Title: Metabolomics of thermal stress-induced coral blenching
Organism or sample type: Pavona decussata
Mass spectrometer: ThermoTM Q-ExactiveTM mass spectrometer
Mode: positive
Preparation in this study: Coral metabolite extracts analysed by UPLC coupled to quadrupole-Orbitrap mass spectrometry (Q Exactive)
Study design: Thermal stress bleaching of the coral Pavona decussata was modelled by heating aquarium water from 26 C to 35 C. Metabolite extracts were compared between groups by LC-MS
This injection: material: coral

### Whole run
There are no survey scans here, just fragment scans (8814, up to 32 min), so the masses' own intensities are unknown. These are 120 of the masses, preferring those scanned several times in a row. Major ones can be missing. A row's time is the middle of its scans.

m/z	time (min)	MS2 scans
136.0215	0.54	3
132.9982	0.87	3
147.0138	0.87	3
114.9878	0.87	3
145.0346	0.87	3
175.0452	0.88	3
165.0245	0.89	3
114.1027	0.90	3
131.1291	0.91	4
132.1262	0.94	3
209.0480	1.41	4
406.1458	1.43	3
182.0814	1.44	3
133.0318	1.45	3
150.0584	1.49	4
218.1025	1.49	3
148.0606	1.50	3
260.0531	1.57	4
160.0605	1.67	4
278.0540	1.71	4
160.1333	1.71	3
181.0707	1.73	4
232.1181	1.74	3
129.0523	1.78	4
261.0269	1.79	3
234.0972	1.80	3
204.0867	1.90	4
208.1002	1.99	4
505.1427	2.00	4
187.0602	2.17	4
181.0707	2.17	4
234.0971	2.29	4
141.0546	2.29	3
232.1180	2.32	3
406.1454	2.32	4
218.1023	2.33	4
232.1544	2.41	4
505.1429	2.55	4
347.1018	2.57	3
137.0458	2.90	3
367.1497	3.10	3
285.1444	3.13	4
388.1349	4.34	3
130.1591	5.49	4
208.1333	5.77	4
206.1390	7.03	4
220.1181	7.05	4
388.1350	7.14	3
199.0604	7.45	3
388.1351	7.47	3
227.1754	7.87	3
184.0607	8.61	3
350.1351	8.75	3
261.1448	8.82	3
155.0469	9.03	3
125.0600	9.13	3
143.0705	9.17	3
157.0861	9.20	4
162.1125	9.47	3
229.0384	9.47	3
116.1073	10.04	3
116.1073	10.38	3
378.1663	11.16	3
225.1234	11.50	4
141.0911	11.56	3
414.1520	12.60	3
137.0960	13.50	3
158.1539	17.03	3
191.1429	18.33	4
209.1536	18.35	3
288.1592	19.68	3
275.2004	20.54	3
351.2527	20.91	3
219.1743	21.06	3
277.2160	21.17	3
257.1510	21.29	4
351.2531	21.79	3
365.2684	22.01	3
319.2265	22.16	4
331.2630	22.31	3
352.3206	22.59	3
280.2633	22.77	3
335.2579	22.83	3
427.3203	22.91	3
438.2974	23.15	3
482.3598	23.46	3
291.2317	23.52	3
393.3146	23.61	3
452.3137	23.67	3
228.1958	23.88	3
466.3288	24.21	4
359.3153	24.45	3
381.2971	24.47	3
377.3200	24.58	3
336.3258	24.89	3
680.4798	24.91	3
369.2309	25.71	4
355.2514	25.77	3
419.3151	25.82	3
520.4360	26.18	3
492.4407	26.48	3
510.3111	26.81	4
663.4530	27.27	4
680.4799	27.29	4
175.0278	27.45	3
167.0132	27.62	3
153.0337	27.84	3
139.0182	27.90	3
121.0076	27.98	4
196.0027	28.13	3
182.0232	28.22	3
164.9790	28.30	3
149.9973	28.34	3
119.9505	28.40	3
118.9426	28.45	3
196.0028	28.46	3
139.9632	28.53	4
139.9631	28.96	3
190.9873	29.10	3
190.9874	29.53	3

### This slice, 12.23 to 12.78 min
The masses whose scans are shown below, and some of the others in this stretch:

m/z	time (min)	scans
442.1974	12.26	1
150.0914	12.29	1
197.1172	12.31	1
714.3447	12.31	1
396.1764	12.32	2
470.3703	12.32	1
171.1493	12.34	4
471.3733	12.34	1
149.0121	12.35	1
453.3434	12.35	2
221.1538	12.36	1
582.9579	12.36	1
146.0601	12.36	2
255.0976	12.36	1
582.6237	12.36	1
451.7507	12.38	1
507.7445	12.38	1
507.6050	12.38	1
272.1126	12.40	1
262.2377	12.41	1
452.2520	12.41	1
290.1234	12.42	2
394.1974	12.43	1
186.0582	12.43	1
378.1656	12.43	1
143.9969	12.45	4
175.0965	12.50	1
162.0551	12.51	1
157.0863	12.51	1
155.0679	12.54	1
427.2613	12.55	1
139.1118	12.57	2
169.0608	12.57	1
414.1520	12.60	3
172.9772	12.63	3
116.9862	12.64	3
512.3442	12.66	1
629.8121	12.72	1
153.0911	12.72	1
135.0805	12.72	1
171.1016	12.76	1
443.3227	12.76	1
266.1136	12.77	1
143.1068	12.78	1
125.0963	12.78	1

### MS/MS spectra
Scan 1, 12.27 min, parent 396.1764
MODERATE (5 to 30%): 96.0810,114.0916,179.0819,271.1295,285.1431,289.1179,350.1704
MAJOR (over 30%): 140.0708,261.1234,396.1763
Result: Fragments: 261.1234 C14H17N2O3+, 140.0708 C7H10NO2+. Ion formula C18H26N3O7+; adduct and structure open.

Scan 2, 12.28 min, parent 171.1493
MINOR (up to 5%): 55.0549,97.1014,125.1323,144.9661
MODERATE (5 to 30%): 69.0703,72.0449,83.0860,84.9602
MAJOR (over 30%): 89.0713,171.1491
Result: Fragment formulas: 97.1014 C7H13+, 89.0713 C3H9N2O+, 83.0860 C6H11+, 72.0449 C3H6NO+, 69.0703 C5H9+, 55.0549 C4H7+. Tentatively 3-Cyclohexyl-1,1-dimethylurea, CN(C)C(=O)NC1CCCCC1 (C9H18N2O, [M+H]+).
Possible structures for C9H18N2O [M+H]+ (probability): 0.62 3-Cyclohexyl-1,1-dimethylurea, CN(C)C(=O)NC1CCCCC1; 0.38 something else

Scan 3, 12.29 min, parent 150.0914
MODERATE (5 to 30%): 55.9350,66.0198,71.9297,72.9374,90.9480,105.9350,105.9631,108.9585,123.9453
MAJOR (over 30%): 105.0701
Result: Ion formula C9H12NO+; adduct and structure open.

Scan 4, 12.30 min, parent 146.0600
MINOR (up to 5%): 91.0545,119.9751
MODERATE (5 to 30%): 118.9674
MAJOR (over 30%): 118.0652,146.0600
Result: Ion formula C9H8NO+; adduct and structure open. A better scan would help confirm this.

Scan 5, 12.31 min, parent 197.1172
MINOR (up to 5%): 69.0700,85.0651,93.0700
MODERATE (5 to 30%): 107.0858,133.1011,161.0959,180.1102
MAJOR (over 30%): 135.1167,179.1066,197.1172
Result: Assigned product ions: 179.1066 C11H15O2+, 161.0959 C11H13O+, 135.1167 C10H15+, 107.0858 C8H11+. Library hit: Loliolide; C11H16O3; [M+H]+; C1=C2C(C)(C)CC(O)CC2(C)OC1=O. A positional isomer or stereoisomer could give the same spectrum. Class: Organoheterocyclic compounds > Benzofurans.

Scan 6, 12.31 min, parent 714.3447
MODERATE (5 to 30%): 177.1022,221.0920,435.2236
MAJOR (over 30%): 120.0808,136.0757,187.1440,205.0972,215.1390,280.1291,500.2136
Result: Assigned ions: 187.1440 C9H19N2O2+, 120.0808 C8H10N+. Likely formula C34H47N7O10 ([M+H]+, ion C34H48N7O10+).

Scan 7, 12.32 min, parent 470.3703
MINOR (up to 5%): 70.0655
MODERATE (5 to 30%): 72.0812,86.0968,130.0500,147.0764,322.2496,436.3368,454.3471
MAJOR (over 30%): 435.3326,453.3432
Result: Fragment formulas: 453.3432 C24H45N4O4+, 435.3326 C24H43N4O3+. Likely formula C24H44N4O4 ([M+NH4]+, ion C24H48N5O4+).
Possible structures for C24H44N4O4 [M+NH4]+ (probability): 0.34 O=C1CCCCCNC(=O)CCCCCNC(=O)CCCCCNC(=O)CCCCCN1; 0.06 CC(C)CC1NC(=O)C(CC(C)C)NC(=O)C(CC(C)C)NC(=O)C(CC(C)C)NC1=O; 0.60 something else

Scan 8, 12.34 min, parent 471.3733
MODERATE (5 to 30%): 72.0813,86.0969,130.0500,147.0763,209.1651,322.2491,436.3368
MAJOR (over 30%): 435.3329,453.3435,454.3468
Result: Likely formula C24H44N4O4 ([M+NH4]+, ion C24H48N5O4+). What was isolated is the M+1 isotope of that ion.

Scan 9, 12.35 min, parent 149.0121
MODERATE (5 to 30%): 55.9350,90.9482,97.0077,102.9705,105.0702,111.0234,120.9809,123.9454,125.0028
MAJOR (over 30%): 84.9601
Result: Probably not a sample metabolite as such: calcium adduct ion, CaC3H9O4+.

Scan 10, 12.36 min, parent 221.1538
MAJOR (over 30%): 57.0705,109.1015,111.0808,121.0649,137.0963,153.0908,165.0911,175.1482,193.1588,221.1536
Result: Fragments: 193.1588 C13H21O+, 165.0911 C10H13O2+, 111.0808 C7H11O+, 57.0705 C4H9+. Ion formula C14H21O2+; adduct and structure open.

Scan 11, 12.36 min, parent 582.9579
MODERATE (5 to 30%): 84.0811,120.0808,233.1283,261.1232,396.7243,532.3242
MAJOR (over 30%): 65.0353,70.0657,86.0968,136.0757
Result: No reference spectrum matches. No formula scored well. Low-mass fragments fit 136.0757 C8H10NO+, 120.0808 C8H10N+, 86.0968 C5H12N+, 84.0811 C5H10N+, 70.0657 C4H8N+.

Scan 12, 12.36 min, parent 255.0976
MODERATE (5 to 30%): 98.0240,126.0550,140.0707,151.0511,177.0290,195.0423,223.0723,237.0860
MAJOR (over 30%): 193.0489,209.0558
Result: Ion formula C11H15N2O5+; adduct and structure open.

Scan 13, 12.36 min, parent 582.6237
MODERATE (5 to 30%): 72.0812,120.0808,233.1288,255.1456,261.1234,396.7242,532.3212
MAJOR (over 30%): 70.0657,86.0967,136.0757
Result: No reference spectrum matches. No formula scored well. Low-mass fragments fit 136.0757 C8H10NO+, 120.0808 C8H10N+, 86.0967 C5H12N+, 72.0812 C4H10N+, 70.0657 C4H8N+.

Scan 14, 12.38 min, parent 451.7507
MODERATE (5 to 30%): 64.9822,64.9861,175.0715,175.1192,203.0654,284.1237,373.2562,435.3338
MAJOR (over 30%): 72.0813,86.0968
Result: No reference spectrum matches. No formula scored well. Low-mass fragments fit 86.0968 C5H12N+, 72.0813 C4H10N+.

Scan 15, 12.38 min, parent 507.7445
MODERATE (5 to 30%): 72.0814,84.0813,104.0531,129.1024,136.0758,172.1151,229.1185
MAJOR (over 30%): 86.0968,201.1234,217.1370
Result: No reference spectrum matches. No formula scored well. Low-mass fragments fit 136.0758 C8H10NO+, 129.1024 C6H13N2O+, 86.0968 C5H12N+, 84.0813 C5H10N+, 72.0814 C4H10N+.

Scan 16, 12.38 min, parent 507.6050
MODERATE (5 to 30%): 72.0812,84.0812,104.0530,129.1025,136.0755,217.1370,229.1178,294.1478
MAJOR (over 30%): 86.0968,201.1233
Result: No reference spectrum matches. No formula scored well. Low-mass fragments fit 129.1025 C6H13N2O+, 86.0968 C5H12N+, 84.0812 C5H10N+, 72.0812 C4H10N+.

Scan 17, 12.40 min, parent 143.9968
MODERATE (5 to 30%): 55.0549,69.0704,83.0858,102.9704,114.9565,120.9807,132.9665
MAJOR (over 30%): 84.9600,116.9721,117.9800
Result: Reads as inorganic or metal-containing ion.

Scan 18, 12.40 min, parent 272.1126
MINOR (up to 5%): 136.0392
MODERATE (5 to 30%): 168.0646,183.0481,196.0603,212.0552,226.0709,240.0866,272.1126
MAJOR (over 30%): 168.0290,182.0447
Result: Assigned product ions: 196.0603 C9H10NO4+, 182.0447 C8H8NO4+, 168.0290 C7H6NO4+. Likely formula C12H17NO6 ([M+H]+, ion C12H18NO6+).

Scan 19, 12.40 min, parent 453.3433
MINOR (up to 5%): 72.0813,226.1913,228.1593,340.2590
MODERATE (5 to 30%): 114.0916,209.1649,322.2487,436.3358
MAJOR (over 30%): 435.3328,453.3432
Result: Appears at about the same time as scan 7, and the two masses fit one molecule, C24H44N4O4, as [M+NH4]+ there and [M+H]+ here. That would make the ion C24H45N4O4+.

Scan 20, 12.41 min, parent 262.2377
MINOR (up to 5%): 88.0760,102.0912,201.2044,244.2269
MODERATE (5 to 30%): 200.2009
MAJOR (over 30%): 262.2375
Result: Assigned product ions: 244.2269 C14H30NO2+, 200.2009 C12H26NO+, 102.0912 C5H12NO+, 88.0760 C4H10NO+. Tentatively 2-[2-(2-hydroxyethoxy)ethyl-octylamino]ethanol, CCCCCCCCN(CCO)CCOCCO (C14H31NO3, [M+H]+). Likely class: Organonitrogen compounds.
Possible structures for C14H31NO3 [M+H]+ (probability): 0.59 2-[2-(2-hydroxyethoxy)ethyl-octylamino]ethanol, CCCCCCCCN(CCO)CCOCCO; 0.41 something else

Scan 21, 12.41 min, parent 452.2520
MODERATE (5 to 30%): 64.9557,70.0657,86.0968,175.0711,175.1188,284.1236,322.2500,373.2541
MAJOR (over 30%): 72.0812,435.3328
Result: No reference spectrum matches. No formula scored well. Low-mass fragments fit 86.0968 C5H12N+, 72.0812 C4H10N+, 70.0657 C4H8N+.

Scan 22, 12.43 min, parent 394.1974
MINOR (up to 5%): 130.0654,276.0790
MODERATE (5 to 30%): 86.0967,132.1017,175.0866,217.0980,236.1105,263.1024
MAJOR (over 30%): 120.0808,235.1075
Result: Assigned product ions: 263.1024 C13H15N2O4+, 235.1075 C12H15N2O3+, 120.0808 C8H10N+, 86.0967 C5H12N+. Likely formula C19H27N3O6 ([M+H]+, ion C19H28N3O6+). Likely class: Polypeptides.

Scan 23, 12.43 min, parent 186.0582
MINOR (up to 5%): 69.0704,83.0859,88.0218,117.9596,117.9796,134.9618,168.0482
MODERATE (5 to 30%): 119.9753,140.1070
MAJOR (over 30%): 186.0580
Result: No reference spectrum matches. No formula scored well. Neutral losses: H2O to 168.0482. Low-mass fragments fit 83.0859 C6H11+, 69.0704 C5H9+.

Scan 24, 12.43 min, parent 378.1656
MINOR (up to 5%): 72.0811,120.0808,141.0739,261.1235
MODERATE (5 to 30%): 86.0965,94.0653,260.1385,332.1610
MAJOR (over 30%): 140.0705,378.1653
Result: Assigned ions: 332.1610 C17H22N3O4+, 261.1235 C14H17N2O3+, 140.0705 C7H10NO2+, 120.0808 C8H10N+, 94.0653 C6H8N+, 86.0965 C5H12N+. Likely formula C18H23N3O6 ([M+H]+, ion C18H24N3O6+).

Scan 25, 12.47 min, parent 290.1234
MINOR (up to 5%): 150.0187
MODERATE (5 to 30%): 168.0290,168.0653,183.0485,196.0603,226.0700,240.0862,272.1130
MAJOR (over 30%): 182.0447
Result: Tentative composition C12H20NO7+. Another ion of the same compound would help confirm this. Much of the strong signal is not assigned to this ion.

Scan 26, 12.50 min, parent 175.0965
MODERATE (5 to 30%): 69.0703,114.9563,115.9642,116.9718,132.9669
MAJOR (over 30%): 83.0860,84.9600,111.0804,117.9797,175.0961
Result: Likely formula C8H14O4 ([M+H]+, ion C8H15O4+).

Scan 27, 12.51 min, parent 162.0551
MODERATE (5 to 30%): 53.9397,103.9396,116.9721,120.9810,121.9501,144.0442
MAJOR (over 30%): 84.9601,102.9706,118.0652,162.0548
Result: Peaks explained: 144.0442 C9H6NO+, 118.0652 C8H8N+. Likely formula C9H7NO2 ([M+H]+, ion C9H8NO2+). Much of the strong signal is not assigned to this ion.

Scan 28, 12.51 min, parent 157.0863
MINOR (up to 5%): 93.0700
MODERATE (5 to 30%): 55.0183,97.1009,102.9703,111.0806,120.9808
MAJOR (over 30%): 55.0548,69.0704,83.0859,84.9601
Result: Comes out with scan 26, and the two masses fit one molecule, C8H14O4, as [M+H]+ there and [M+H-H2O]+ here. So this ion is probably C8H13O3+.

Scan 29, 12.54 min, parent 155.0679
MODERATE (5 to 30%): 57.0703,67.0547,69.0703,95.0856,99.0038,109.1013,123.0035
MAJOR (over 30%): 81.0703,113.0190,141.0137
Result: Tentative composition C6H12NaO3+. This spectrum alone may not be enough to confirm it. Much of the strong signal is not assigned to this ion.

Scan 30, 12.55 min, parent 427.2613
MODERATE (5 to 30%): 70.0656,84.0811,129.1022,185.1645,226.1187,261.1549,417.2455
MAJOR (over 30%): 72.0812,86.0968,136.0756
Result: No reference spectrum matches. No formula scored well. Low-mass fragments fit 129.1022 C6H13N2O+, 86.0968 C5H12N+, 84.0811 C5H10N+, 72.0812 C4H10N+, 70.0656 C4H8N+.

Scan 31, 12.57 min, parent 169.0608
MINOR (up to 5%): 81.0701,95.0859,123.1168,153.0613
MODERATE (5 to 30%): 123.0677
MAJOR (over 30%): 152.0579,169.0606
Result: Likely formula C7H8N2O3 ([M+H]+, ion C7H9N2O3+). Likely class: Benzene and substituted derivatives.
Possible structures for C7H8N2O3 [M+H]+ (probability): 0.35 2-methoxy-5-nitroaniline, COc1ccc([N+](=O)[O-])cc1N; 0.27 2-Methoxy-4-nitroaniline, COc1cc([N+](=O)[O-])ccc1N; 0.38 something else

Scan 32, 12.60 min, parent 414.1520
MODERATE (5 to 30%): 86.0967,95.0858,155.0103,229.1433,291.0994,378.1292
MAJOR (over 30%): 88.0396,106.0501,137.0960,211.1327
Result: Assigned ions: 211.1327 C12H19O3+, 137.0960 C9H13O+. A weak lead: LPS 9:1;O, C15H28NO10P, [M+H]+.

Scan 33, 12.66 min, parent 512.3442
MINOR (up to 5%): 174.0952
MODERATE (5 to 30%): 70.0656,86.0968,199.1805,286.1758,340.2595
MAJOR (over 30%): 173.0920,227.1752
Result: Assigned product ions: 227.1752 C12H23N2O2+, 173.0920 C7H13N2O3+. Likely formula C25H45N5O6 ([M+H]+, ion C25H46N5O6+). Likely class: Polypeptides.

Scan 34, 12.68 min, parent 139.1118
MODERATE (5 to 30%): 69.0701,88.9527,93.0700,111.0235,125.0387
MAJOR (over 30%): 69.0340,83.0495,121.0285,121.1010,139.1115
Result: Assigned ions: 121.1010 C9H13+, 83.0495 C5H7O+, 69.0701 C5H9+, 69.0340 C4H5O+. Ion formula C9H15O+; adduct and structure open.

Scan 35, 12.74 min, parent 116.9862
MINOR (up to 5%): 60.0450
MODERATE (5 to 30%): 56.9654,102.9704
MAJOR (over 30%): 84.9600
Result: Reads as inorganic or metal-containing ion.

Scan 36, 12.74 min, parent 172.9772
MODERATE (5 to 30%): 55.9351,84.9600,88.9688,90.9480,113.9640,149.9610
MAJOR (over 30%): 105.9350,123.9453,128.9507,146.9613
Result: Reads as inorganic or metal-containing ion.

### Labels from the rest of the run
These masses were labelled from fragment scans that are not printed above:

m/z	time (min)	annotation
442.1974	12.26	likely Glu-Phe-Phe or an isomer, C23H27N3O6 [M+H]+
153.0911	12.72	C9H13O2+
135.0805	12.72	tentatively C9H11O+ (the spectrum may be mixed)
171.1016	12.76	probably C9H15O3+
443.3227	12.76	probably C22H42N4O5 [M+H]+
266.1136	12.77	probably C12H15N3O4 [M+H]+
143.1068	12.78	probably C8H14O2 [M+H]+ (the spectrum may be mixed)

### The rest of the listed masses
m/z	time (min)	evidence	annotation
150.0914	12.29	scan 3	C9H12NO+
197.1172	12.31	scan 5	putatively Loliolide, C11H16O3 [M+H]+
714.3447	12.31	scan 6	probably C34H47N7O10 [M+H]+
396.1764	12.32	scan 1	C18H26N3O7+
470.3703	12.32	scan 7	probably C24H44N4O4 [M+NH4]+
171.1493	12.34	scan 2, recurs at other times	tentatively 3-Cyclohexyl-1,1-dimethylurea, C9H18N2O [M+H]+ (perhaps background, or a peak's tail)
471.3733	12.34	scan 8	perhaps an isotope peak of C24H48N5O4+
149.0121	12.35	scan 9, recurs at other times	probably a calcium adduct ion (perhaps background, or a peak's tail)
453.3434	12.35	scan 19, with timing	probably [M+H]+ of the molecule that gives 470.3703 (C24H44N4O4)
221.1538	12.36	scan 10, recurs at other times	C14H21O2+ (perhaps background, or a peak's tail)
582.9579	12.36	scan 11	unlabelled
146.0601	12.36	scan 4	probably C9H8NO+
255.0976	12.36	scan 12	C11H15N2O5+
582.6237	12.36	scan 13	unlabelled
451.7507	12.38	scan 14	unlabelled
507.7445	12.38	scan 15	unlabelled
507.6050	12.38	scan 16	unlabelled
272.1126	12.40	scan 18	probably C12H17NO6 [M+H]+
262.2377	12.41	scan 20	tentatively 2-[2-(2-hydroxyethoxy)ethyl-octylamino]ethanol, C14H31NO3 [M+H]+, usually a lab contaminant
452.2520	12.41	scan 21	unlabelled
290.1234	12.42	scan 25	tentatively C12H20NO7+ (the spectrum may be mixed)
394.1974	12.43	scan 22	probably C19H27N3O6 [M+H]+
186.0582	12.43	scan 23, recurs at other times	unlabelled (perhaps background, or a peak's tail)
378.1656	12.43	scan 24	probably C18H23N3O6 [M+H]+
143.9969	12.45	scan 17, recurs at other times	probably an inorganic or metal-containing ion (perhaps background, or a peak's tail)
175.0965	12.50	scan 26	probably C8H14O4 [M+H]+
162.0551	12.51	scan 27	probably C9H7NO2 [M+H]+ (the spectrum may be mixed)
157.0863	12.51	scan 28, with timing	probably [M+H-H2O]+ of the molecule that gives 175.0965 (C8H14O4)
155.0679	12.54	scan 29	tentatively C6H12NaO3+ (the spectrum may be mixed)
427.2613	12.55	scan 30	unlabelled
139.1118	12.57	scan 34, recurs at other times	C9H15O+ (perhaps background, or a peak's tail)
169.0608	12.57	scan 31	probably C7H8N2O3 [M+H]+
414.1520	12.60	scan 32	tentatively LPS 9:1;O, C15H28NO10P [M+H]+
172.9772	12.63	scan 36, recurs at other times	probably an inorganic or metal-containing ion (perhaps background, or a peak's tail)
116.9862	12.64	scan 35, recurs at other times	probably an inorganic or metal-containing ion (perhaps background, or a peak's tail)
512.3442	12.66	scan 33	probably C25H45N5O6 [M+H]+
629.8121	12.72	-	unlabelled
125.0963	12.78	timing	probably [M+H-H2O]+ of the molecule that gives 143.1068 (C8H14O2)

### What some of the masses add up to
- At 12.32 min, 2 masses probably come from one molecule, C24H44N4O4: 470.3703 [M+NH4]+ and 453.3434 [M+H]+.
- At 12.50 min, 2 masses probably come from one molecule, C8H14O4: 175.0965 [M+H]+ and 157.0863 [M+H-H2O]+.
- At 12.78 min, 2 masses probably come from one molecule, C8H14O2: 143.1068 [M+H]+ and 125.0963 [M+H-H2O]+.